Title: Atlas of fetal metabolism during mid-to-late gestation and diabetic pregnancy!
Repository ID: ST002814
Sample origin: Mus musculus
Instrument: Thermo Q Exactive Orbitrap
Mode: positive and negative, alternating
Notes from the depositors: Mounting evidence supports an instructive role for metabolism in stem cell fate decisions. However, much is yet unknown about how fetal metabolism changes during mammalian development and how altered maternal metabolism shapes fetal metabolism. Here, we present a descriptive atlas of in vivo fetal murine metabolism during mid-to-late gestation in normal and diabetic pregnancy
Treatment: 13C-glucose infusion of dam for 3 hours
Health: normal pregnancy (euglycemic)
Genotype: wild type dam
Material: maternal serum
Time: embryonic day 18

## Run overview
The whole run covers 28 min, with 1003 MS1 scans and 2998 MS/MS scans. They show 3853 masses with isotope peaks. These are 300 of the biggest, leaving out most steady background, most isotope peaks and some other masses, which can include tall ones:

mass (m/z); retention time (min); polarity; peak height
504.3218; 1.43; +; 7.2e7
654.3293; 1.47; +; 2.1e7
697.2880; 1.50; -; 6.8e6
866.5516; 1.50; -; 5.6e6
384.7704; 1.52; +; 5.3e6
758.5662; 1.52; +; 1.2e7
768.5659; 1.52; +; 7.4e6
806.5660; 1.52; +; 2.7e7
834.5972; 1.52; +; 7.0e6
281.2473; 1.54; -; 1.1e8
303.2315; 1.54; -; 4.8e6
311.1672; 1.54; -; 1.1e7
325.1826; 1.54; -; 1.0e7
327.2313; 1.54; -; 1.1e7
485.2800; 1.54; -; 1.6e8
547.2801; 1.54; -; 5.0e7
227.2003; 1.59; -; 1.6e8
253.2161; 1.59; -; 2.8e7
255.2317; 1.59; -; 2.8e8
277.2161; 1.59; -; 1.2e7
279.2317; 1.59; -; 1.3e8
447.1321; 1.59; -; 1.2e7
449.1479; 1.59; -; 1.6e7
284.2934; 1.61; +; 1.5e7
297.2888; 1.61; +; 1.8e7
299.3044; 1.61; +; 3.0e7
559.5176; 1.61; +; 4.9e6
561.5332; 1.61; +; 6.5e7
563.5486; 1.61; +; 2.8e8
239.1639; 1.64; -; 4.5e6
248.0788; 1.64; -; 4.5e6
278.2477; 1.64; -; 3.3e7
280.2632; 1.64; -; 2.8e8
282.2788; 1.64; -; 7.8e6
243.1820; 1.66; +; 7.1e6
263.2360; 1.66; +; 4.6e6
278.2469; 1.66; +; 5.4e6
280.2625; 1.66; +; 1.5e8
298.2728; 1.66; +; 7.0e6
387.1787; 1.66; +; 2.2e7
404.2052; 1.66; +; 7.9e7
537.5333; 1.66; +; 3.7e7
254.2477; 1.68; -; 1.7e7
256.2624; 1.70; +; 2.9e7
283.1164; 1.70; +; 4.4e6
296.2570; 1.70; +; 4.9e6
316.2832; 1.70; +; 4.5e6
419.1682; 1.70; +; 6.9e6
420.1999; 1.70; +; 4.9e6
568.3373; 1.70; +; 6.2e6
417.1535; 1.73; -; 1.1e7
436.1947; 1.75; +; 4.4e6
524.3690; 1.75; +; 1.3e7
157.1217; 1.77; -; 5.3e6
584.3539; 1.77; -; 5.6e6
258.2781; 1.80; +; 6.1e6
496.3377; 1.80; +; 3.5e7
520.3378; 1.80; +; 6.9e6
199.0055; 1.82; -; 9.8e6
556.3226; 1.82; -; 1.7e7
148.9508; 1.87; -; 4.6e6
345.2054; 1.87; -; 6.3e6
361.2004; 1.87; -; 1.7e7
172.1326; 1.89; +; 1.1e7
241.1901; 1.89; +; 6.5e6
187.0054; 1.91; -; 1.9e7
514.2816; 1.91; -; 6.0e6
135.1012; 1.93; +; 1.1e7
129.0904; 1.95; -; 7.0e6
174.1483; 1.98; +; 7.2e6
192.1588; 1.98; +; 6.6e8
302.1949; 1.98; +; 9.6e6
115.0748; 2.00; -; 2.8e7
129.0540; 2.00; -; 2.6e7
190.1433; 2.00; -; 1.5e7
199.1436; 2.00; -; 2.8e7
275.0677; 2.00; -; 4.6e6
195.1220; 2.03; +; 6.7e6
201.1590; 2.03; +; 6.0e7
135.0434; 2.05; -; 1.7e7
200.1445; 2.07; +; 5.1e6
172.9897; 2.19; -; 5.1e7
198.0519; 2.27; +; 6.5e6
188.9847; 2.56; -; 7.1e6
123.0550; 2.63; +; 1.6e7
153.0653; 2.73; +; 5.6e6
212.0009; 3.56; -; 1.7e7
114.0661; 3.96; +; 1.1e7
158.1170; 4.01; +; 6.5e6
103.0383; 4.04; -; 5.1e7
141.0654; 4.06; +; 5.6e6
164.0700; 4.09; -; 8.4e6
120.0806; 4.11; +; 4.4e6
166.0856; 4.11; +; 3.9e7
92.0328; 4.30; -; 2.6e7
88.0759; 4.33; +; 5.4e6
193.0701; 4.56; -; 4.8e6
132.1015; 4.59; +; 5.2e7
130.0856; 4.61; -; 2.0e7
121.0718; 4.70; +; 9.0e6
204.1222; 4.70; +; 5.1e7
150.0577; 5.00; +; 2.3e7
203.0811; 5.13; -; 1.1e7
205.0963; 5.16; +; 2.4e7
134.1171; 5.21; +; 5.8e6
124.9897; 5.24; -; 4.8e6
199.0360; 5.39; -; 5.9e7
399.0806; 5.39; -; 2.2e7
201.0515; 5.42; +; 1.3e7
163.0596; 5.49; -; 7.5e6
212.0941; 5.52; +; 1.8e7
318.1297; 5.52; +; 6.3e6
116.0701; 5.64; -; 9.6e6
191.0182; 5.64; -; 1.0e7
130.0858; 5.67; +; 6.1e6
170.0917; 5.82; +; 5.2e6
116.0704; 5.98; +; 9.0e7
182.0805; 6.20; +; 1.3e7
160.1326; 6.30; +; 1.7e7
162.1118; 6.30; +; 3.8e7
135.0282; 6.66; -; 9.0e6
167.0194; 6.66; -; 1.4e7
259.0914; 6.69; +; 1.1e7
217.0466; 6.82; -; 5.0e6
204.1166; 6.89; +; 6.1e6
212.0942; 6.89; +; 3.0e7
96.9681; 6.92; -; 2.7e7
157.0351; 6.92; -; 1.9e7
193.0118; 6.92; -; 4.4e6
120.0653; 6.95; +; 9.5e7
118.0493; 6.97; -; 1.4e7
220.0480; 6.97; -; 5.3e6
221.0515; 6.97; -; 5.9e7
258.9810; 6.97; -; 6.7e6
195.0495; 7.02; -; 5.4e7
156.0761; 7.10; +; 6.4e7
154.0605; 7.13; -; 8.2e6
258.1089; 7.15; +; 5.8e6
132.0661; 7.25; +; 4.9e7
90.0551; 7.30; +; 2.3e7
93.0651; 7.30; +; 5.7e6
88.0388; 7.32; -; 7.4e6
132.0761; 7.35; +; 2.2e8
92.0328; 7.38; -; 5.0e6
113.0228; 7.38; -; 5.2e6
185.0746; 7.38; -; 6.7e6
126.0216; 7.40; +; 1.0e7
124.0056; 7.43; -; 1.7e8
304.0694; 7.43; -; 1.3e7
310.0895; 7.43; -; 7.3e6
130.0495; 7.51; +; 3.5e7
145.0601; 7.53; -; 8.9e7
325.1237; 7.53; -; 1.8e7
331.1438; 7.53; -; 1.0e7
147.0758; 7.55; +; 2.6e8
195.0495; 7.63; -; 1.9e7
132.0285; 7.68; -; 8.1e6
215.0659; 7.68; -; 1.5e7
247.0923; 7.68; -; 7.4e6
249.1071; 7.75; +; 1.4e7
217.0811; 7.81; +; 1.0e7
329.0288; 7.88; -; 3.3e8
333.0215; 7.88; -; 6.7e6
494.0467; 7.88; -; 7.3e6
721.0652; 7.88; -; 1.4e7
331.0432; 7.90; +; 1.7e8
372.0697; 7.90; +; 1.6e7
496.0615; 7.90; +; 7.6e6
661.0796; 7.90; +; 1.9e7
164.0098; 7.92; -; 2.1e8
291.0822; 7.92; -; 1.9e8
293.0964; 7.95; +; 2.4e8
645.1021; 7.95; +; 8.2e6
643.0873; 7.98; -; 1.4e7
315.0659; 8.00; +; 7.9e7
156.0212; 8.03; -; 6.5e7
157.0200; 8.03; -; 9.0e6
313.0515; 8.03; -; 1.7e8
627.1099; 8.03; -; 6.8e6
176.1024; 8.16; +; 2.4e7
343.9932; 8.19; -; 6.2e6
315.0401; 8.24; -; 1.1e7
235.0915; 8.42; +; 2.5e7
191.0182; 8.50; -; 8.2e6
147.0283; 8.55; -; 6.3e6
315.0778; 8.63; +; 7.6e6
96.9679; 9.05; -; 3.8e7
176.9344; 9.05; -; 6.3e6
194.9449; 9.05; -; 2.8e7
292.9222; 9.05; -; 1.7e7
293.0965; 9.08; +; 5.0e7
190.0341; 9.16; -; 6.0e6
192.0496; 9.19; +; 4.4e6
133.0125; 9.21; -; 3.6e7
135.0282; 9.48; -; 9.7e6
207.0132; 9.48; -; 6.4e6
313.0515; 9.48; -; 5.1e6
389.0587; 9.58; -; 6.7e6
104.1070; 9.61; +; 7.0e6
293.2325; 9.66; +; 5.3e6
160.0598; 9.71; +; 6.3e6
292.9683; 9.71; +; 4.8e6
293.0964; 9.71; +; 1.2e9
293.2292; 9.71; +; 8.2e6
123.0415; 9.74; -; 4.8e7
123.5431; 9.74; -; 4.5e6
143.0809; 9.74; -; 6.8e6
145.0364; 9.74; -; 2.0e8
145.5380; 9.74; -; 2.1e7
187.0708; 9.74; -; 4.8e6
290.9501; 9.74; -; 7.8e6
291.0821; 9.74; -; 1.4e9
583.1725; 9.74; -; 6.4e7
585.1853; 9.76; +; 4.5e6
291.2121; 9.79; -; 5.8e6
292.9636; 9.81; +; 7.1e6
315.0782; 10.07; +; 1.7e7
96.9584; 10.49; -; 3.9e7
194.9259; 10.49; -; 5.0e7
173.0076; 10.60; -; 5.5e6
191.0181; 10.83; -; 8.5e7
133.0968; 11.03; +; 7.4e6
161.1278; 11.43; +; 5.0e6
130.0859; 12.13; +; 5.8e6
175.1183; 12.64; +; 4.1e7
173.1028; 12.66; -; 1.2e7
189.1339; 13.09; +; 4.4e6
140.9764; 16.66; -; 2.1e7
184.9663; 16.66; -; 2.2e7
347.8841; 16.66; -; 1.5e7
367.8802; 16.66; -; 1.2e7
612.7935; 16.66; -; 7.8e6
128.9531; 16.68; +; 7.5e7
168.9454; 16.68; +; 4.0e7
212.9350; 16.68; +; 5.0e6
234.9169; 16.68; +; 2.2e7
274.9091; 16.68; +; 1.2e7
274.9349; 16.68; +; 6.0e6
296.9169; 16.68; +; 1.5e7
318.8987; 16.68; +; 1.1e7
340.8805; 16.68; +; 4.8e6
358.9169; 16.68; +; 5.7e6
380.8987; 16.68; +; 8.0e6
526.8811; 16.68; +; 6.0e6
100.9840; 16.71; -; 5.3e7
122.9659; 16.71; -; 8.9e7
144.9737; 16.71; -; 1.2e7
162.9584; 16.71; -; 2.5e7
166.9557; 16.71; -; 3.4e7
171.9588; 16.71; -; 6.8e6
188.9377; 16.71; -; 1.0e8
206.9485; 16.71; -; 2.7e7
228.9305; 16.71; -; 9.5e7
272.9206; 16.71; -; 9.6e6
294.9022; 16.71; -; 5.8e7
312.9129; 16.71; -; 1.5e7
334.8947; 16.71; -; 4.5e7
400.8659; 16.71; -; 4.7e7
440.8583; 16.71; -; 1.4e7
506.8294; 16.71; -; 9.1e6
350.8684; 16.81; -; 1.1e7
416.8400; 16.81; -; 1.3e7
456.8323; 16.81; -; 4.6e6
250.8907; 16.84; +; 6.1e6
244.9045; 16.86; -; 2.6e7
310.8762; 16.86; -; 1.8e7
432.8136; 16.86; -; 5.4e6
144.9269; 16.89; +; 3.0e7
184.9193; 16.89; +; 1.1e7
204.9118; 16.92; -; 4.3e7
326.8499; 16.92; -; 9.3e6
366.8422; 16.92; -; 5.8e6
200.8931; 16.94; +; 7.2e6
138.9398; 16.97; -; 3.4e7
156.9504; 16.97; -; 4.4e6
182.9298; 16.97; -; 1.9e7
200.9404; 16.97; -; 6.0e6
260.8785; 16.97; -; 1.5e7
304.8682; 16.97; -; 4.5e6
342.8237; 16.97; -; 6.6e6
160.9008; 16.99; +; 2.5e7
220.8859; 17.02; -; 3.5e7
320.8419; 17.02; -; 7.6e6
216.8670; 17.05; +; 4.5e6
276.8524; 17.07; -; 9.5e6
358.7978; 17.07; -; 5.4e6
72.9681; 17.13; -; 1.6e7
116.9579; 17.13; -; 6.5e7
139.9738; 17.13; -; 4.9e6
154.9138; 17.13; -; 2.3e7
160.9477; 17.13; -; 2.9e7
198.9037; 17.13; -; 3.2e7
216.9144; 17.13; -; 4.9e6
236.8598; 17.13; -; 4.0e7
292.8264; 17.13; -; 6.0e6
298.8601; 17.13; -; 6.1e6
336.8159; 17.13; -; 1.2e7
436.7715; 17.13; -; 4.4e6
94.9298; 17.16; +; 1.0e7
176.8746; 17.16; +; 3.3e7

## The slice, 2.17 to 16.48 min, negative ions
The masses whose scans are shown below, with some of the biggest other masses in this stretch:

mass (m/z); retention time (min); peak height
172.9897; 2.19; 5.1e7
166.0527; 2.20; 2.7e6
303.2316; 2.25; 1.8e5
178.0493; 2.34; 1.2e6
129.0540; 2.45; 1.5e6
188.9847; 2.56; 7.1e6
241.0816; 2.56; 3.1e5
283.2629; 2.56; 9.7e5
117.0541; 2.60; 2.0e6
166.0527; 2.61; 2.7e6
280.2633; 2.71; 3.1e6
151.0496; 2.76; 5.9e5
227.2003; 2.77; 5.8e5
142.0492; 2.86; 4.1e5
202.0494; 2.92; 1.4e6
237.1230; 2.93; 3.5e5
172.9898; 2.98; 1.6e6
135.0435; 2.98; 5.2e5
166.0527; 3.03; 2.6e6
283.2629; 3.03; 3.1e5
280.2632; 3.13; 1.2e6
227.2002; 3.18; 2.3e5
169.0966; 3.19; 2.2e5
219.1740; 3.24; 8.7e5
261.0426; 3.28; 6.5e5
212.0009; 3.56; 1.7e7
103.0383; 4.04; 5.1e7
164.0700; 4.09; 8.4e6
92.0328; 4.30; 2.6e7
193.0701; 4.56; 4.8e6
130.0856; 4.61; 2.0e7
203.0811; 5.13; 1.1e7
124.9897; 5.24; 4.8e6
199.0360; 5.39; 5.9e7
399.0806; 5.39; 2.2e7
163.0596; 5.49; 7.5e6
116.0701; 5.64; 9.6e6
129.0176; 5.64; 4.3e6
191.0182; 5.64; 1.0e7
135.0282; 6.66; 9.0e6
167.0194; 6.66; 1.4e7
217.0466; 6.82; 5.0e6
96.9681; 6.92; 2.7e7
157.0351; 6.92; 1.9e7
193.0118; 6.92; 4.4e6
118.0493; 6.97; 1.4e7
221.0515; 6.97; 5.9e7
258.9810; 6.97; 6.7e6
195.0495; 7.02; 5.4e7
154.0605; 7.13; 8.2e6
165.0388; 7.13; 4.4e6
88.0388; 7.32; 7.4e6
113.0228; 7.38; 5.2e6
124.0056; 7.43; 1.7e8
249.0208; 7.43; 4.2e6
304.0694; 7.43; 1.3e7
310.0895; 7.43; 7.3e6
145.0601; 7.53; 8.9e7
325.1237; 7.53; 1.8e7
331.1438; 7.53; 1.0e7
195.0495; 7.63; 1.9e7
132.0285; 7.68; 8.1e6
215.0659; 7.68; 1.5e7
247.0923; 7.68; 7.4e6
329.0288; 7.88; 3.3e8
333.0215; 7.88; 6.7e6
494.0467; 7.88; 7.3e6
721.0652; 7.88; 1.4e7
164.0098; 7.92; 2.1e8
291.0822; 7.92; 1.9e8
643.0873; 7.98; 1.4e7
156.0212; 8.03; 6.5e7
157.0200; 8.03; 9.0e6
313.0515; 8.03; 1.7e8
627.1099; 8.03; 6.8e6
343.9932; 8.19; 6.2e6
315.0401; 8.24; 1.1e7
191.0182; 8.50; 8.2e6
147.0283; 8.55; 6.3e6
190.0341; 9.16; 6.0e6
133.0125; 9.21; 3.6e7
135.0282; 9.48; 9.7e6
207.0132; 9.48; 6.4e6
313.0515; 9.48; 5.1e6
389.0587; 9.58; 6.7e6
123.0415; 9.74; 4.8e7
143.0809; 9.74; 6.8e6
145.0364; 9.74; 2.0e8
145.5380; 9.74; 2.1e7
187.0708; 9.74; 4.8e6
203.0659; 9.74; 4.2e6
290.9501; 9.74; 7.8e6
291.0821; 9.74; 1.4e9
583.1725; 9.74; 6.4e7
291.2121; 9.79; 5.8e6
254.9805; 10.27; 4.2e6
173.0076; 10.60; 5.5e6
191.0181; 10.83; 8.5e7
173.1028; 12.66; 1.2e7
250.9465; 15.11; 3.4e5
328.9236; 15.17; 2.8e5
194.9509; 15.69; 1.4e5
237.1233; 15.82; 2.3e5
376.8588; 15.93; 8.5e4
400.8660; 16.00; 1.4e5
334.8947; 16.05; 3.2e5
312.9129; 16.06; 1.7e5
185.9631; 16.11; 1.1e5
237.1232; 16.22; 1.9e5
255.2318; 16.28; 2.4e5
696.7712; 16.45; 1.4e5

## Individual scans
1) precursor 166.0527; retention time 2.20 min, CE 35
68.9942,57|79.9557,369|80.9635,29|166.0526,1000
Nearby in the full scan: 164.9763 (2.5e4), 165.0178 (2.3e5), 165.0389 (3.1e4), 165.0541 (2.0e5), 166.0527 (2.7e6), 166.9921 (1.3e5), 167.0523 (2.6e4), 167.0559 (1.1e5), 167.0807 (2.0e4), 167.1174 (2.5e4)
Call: Likely inorganic or metal-containing ion. This scan alone may not settle the call. Estimated probability 0.78.

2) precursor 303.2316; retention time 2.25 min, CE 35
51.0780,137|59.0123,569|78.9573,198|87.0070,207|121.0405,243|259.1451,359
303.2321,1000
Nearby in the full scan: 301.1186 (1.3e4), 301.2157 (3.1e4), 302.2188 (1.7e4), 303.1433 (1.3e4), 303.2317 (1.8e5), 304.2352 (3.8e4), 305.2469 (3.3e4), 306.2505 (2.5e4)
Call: Tentative composition C20H31O2-. This scan alone may not settle the call. Some main peaks are unassigned, so the spectrum may be mixed.

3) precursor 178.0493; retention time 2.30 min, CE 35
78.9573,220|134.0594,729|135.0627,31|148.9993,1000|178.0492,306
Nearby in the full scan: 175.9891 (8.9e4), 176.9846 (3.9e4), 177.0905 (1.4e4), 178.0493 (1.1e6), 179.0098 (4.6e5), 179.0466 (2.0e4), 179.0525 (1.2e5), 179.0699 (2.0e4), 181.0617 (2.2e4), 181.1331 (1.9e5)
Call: Tentative composition C9H8NO3-. This spectrum alone may not be enough to confirm it. Some main peaks are unassigned, so the spectrum may be mixed.

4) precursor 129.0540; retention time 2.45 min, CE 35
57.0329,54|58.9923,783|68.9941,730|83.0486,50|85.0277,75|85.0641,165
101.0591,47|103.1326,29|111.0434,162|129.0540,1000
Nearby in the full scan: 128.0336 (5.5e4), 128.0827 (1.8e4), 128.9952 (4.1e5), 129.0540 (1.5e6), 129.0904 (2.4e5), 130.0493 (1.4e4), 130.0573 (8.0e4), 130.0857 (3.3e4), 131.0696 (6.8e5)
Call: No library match. Formula: undetermined. Mass differences fit H2O to 111.0434, CO2 to 85.0641.

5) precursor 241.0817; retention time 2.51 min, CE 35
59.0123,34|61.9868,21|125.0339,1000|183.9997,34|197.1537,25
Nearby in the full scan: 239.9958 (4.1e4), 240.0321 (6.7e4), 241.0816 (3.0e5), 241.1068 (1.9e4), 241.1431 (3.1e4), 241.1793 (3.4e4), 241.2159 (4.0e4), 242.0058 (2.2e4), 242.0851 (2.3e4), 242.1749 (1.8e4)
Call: Likely Thymidine, Cc1cn(C2CC(O)C(CO)O2)c(=O)[nH]c1=O (C10H14N2O5, [M-H]-).

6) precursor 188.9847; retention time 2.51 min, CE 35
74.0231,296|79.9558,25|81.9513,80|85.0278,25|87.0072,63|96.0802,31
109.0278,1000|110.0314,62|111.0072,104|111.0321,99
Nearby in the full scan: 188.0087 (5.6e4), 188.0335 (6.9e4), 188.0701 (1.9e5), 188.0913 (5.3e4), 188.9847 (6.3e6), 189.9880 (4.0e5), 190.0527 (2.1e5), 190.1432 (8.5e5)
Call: The ion is C6H5O5S-. This scan alone may not settle the call. Some main peaks are unassigned, so the spectrum may be mixed.

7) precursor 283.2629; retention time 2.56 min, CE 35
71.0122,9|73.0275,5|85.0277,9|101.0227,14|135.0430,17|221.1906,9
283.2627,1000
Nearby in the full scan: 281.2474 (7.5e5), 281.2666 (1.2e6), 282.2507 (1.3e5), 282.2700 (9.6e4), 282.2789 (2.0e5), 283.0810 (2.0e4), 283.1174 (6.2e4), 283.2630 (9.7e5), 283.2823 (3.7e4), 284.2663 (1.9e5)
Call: The ion is C18H35O2-.

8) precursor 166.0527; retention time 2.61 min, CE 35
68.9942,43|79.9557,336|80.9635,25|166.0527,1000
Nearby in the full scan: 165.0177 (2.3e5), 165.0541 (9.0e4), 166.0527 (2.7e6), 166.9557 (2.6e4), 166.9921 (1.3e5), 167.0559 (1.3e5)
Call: Likely inorganic or metal-containing ion. This scan alone may not settle the call. Estimated probability 0.78.

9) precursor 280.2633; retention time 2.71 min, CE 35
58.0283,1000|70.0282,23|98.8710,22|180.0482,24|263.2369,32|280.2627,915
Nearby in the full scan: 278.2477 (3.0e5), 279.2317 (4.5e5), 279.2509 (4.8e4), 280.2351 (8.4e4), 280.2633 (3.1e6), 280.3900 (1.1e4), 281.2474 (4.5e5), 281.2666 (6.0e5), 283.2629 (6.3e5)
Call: The ion is C18H34NO-.

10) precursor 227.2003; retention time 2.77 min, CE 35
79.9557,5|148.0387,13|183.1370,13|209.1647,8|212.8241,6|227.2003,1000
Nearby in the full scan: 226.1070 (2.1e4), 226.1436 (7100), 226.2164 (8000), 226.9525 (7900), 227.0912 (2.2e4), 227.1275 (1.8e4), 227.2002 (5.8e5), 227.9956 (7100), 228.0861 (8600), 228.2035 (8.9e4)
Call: Tentative composition C14H27O2-. This scan alone may not settle the call.

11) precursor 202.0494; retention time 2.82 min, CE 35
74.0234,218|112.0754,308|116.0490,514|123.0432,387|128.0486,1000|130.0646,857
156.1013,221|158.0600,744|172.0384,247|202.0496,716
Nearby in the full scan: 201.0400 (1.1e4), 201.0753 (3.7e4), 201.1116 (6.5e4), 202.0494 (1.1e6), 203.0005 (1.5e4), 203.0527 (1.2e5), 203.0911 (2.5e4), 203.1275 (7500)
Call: [M-H]- of C11H9NO3; best candidate, uncertain: Indole-3-pyrubate, O=C(O)C(=O)Cc1c[nH]c2ccccc12.

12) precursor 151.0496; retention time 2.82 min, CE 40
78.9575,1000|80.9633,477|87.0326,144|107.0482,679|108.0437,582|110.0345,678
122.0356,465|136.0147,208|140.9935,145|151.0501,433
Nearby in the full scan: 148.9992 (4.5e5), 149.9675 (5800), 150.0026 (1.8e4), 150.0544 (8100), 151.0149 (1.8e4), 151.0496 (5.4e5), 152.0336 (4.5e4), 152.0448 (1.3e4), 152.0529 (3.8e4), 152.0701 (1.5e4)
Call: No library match. Formula: undetermined. Mass differences fit HNCO to 108.0437. Low-mass fragments fit 122.0356 C5H4N3O-.

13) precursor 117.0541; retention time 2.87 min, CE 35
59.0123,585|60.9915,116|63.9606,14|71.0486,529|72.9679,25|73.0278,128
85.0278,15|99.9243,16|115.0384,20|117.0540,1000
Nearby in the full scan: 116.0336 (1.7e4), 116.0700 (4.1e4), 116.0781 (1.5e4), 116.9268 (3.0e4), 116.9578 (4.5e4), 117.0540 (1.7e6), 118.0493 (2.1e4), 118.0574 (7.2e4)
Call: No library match. Formula: undetermined. Mass differences fit CH2O2 to 71.0486, C4H8 to 60.9915.

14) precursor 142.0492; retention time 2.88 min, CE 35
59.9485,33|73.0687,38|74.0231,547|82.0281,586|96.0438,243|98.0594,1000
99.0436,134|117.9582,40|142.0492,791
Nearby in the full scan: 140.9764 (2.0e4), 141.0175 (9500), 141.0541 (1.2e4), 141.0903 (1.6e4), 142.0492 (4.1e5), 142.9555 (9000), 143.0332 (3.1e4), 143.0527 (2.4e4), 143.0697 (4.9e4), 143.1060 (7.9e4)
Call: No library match. Formula: undetermined. Mass differences fit HNCO to 99.0436, CO2 to 98.0594, CH2O2 to 96.0438, C2H4O2 to 82.0281.

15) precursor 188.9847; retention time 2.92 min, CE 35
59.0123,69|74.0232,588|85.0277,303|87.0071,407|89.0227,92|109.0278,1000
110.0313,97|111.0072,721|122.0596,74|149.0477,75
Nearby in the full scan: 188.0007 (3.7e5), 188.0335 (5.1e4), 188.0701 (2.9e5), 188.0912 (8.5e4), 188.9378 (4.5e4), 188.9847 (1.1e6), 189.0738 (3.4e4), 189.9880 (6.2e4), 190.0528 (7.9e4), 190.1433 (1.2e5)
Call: Tentative composition C6H5O5S-. This spectrum alone may not be enough to confirm it. Some main peaks are unassigned, so the spectrum may be mixed.

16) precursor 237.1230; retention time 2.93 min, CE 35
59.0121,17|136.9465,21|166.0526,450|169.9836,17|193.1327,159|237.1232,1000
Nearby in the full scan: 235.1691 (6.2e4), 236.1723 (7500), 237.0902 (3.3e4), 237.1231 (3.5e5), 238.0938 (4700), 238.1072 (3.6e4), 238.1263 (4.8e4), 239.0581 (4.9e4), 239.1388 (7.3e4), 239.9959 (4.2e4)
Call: Tentative composition C12H17N2O3-. This scan alone may not settle the call.

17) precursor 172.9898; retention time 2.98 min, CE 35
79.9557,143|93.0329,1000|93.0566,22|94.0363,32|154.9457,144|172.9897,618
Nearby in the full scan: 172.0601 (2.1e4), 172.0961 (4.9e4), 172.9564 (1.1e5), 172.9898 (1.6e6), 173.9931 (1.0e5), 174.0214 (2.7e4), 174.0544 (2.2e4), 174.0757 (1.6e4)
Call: The ion is C6H5O4S-. This scan alone may not settle the call. Some main peaks are unassigned, so the spectrum may be mixed.

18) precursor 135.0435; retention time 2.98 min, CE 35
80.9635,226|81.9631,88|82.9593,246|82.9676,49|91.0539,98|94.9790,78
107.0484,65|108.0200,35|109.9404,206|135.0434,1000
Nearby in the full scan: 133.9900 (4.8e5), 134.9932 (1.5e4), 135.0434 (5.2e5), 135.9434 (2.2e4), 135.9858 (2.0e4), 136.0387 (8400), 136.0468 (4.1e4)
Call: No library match. Formula: undetermined. Mass differences fit CO to 107.0484, CO2 to 91.0539. Low-mass fragments fit 108.0200 C4H2N3O-.

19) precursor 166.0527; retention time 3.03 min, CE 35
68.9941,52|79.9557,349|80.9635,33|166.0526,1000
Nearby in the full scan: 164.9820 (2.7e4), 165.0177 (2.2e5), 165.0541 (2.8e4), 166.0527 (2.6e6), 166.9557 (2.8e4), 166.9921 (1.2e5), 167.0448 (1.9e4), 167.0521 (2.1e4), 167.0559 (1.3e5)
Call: Likely inorganic or metal-containing ion. This scan alone may not settle the call. Estimated probability 0.78.

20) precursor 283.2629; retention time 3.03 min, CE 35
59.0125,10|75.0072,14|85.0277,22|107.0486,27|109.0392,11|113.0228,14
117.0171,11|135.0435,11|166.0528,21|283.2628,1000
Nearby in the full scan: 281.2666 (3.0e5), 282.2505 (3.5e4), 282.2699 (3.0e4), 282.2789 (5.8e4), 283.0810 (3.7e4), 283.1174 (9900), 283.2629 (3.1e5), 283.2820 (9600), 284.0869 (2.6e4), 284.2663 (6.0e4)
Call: Tentative composition C18H35O2-.

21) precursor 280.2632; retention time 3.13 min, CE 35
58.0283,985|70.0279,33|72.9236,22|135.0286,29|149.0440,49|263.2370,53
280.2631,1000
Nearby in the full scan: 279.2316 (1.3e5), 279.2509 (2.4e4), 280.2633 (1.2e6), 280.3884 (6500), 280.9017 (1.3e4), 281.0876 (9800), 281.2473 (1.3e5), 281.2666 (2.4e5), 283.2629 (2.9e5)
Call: The ion is C18H34NO-.

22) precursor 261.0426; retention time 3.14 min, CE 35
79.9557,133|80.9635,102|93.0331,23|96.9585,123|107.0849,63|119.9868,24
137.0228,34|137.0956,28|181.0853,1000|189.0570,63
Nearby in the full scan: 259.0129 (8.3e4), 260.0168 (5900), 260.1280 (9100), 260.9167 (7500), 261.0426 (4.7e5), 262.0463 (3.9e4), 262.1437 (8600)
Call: Tentative composition C10H13O6S-.

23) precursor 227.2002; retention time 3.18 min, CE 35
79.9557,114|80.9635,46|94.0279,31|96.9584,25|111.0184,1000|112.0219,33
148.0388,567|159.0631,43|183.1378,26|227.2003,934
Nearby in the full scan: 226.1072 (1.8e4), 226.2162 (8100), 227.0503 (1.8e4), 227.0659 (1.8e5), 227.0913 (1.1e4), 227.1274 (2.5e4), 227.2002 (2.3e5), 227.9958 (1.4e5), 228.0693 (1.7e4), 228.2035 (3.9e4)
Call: Tentative composition C14H27O2-. This scan alone may not settle the call. Some main peaks are unassigned, so the spectrum may be mixed. The spectrum may be mixed.

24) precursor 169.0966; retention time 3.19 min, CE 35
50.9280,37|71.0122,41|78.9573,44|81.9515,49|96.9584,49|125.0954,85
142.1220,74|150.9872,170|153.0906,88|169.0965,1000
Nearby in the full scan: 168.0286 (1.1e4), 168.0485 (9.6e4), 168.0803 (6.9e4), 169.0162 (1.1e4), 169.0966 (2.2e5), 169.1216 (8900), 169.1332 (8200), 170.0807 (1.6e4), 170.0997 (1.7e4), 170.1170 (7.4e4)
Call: Tentative composition C8H13N2O2-. This spectrum alone may not be enough to confirm it.

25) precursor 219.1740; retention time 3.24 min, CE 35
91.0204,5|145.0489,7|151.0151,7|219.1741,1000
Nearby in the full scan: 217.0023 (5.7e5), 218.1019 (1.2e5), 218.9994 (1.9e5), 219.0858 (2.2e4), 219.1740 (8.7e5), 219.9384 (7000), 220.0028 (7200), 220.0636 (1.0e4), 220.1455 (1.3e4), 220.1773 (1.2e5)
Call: Tentative composition C15H23O-.

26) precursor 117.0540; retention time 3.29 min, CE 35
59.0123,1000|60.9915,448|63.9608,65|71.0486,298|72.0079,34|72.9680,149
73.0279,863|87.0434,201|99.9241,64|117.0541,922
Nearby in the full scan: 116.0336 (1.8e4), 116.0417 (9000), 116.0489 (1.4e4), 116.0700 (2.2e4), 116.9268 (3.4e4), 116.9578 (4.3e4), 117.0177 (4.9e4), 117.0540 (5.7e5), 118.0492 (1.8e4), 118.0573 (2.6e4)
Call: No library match. Formula: undetermined. Mass differences fit CH2O to 87.0434, CH2O2 to 71.0486, C4H8 to 60.9915.

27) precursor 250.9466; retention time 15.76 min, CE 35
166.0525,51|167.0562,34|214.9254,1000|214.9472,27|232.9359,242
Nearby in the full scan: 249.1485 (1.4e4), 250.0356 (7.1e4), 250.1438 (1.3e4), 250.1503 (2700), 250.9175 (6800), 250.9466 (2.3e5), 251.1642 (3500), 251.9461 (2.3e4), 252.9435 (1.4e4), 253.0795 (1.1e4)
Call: Likely inorganic or metal-containing ion. Estimated probability 0.80.

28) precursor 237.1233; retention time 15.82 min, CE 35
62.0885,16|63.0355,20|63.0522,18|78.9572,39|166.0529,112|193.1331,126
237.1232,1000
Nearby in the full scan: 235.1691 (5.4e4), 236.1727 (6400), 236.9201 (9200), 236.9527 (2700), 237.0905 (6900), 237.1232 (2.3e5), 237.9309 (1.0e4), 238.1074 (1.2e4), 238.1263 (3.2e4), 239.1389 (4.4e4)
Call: Tentative composition C12H17N2O3-. This scan alone may not settle the call.

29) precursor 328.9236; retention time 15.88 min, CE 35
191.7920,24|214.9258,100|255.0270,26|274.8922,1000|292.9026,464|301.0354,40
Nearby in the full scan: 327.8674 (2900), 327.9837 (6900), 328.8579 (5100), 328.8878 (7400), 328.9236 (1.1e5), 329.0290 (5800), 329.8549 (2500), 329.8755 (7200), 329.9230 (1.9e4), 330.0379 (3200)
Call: Likely inorganic or metal-containing ion. Estimated probability 0.80.

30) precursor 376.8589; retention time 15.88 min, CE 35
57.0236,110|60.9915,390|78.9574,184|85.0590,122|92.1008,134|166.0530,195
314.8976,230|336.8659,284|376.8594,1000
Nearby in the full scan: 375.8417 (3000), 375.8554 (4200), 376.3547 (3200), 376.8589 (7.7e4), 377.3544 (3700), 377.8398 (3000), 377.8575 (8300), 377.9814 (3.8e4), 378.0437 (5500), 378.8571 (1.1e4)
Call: Likely inorganic or metal-containing ion. Estimated probability 0.80.

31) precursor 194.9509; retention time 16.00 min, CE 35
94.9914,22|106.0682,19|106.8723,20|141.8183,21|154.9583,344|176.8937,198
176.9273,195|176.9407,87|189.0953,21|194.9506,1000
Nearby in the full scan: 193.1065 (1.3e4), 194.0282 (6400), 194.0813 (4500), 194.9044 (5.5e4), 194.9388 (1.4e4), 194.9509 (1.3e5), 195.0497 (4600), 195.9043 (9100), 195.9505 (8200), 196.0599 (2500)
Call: Likely inorganic or metal-containing ion. Estimated probability 0.80.

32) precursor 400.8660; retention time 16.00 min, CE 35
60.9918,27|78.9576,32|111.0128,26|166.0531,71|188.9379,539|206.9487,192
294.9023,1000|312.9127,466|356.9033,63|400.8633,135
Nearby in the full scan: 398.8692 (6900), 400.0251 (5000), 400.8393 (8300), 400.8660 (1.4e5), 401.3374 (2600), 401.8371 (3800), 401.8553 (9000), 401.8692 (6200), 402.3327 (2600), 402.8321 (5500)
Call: Likely inorganic or metal-containing ion. Estimated probability 0.80.

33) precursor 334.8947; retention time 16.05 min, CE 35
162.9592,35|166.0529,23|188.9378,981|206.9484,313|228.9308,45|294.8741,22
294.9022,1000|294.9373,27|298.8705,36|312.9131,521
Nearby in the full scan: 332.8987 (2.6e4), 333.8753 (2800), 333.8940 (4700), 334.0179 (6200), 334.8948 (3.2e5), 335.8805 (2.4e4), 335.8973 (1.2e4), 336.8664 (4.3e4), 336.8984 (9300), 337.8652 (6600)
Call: Likely inorganic or metal-containing ion. Estimated probability 0.80.

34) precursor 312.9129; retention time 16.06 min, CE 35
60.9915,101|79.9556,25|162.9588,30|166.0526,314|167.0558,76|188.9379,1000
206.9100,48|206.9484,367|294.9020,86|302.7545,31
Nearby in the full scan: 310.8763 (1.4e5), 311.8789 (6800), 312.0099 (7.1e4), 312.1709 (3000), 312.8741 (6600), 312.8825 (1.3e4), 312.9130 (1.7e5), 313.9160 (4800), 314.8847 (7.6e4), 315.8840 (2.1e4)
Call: Likely inorganic or metal-containing ion. Estimated probability 0.80.

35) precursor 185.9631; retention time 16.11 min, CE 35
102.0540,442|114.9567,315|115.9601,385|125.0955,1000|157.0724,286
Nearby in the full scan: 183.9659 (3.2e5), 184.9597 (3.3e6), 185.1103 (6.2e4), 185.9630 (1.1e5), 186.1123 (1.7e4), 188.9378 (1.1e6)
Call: Likely inorganic or metal-containing ion. This scan alone may not settle the call. Estimated probability 0.78.

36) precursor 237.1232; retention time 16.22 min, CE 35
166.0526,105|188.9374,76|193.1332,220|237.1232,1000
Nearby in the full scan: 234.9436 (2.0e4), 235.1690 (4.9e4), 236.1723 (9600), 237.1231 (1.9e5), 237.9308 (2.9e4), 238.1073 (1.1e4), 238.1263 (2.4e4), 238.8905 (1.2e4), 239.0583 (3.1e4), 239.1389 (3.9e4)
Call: Tentative composition C12H17N2O3-. This scan alone may not settle the call.

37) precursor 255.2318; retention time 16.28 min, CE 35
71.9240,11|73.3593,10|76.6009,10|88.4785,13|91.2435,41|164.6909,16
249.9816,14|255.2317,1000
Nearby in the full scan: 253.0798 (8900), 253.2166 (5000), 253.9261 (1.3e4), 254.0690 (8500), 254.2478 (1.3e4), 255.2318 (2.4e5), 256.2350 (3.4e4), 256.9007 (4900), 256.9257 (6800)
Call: The ion is C16H31O2-. This scan alone may not settle the call.

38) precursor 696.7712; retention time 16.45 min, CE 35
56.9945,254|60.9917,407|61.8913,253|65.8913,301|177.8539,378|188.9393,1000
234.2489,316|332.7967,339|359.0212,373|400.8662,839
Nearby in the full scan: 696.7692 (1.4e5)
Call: Likely inorganic or metal-containing ion. Estimated probability 0.65.

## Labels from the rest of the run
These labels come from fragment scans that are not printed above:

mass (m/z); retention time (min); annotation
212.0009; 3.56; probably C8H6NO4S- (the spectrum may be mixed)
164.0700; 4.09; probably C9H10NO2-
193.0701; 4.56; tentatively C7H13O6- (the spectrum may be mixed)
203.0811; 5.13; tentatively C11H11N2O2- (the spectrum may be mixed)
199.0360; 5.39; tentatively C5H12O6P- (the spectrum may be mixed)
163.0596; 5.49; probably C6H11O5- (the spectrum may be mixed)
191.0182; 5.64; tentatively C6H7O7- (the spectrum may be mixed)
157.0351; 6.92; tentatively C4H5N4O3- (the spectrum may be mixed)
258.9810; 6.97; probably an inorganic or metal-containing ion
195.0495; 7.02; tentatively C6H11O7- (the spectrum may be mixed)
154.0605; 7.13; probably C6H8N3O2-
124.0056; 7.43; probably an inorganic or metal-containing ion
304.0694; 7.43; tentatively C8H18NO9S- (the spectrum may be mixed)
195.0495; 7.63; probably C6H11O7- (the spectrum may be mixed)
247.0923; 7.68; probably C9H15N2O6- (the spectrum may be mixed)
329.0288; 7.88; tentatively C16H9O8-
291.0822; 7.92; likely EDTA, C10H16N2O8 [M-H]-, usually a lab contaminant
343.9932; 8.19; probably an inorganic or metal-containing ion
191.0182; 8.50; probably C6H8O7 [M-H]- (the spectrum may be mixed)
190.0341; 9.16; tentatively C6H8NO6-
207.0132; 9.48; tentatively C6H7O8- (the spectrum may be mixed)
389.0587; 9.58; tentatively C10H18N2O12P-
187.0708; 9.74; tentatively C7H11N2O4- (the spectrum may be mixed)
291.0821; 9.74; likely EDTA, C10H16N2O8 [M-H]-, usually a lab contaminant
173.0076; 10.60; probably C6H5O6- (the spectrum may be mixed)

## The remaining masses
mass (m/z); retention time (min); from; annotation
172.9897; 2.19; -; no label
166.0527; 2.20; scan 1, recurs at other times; probably an inorganic or metal-containing ion (perhaps background, or a peak's tail)
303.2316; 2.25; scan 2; tentatively C20H31O2- (the spectrum may be mixed)
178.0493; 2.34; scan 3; tentatively C9H8NO3- (the spectrum may be mixed)
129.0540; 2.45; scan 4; no label
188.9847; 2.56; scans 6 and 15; probably C6H5O5S- (the spectrum may be mixed)
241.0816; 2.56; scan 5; likely Thymidine, C10H14N2O5 [M-H]-
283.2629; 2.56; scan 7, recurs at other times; probably C18H35O2- (perhaps background, or a peak's tail)
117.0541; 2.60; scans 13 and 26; no label
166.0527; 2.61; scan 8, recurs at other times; probably an inorganic or metal-containing ion (perhaps background, or a peak's tail)
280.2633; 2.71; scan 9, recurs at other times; probably C18H34NO- (perhaps background, or a peak's tail)
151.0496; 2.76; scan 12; no label
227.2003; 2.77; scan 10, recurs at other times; tentatively C14H27O2- (perhaps background, or a peak's tail)
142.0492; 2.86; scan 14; no label
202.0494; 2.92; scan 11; tentatively Indole-3-pyrubate, C11H9NO3 [M-H]-
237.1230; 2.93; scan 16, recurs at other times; tentatively C12H17N2O3- (perhaps background, or a peak's tail)
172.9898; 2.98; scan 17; probably C6H5O4S- (the spectrum may be mixed)
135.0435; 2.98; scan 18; no label
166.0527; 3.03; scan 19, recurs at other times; probably an inorganic or metal-containing ion (perhaps background, or a peak's tail)
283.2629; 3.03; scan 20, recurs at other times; tentatively C18H35O2- (perhaps background, or a peak's tail)
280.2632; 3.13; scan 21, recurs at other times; probably C18H34NO- (perhaps background, or a peak's tail)
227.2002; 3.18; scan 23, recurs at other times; tentatively C14H27O2- (the spectrum may be mixed) (perhaps background, or a peak's tail)
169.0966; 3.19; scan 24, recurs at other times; tentatively C8H13N2O2- (perhaps background, or a peak's tail)
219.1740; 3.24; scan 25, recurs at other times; tentatively C15H23O- (perhaps background, or a peak's tail)
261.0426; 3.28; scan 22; tentatively C10H13O6S-
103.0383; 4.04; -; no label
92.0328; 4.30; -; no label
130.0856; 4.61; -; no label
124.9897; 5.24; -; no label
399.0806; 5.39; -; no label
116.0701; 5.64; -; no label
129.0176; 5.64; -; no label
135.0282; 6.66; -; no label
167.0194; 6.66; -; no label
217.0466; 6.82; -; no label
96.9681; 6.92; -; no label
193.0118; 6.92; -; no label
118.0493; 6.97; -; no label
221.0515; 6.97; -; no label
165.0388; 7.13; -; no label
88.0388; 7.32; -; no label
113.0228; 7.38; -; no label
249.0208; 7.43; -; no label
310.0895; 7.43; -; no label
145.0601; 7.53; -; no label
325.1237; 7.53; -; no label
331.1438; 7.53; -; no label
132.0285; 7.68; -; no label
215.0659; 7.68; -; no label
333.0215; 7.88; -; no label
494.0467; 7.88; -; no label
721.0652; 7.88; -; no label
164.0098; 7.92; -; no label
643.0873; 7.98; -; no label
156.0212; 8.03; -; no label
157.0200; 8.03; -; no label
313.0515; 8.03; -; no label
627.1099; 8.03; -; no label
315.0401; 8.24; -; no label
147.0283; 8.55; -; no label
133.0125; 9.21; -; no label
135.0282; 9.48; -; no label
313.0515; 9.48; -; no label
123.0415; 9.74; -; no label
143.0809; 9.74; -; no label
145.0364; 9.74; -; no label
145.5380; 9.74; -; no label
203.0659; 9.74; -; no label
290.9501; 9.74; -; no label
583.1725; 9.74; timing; probably [2M-H]- of the molecule that gives 291.0821 (likely EDTA), usually a lab contaminant
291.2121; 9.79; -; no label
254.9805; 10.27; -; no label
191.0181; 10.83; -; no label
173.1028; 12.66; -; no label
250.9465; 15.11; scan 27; probably an inorganic or metal-containing ion
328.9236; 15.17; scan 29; probably an inorganic or metal-containing ion
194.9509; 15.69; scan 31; probably an inorganic or metal-containing ion
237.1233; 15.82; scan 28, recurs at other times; tentatively C12H17N2O3- (perhaps background, or a peak's tail)
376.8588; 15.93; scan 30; probably an inorganic or metal-containing ion
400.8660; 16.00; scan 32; probably an inorganic or metal-containing ion
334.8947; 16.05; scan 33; probably an inorganic or metal-containing ion
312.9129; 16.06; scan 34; probably an inorganic or metal-containing ion
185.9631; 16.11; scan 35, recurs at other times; probably an inorganic or metal-containing ion (perhaps background, or a peak's tail)
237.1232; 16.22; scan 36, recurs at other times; tentatively C12H17N2O3- (perhaps background, or a peak's tail)
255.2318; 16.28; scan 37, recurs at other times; probably C16H31O2- (perhaps background, or a peak's tail)
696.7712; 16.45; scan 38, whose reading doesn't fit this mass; no label

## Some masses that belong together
- At 9.74 min, 2 masses probably come from one molecule, likely EDTA (C10H16N2O8), usually a lab contaminant: 291.0821 [M-H]- and 583.1725 [2M-H]-.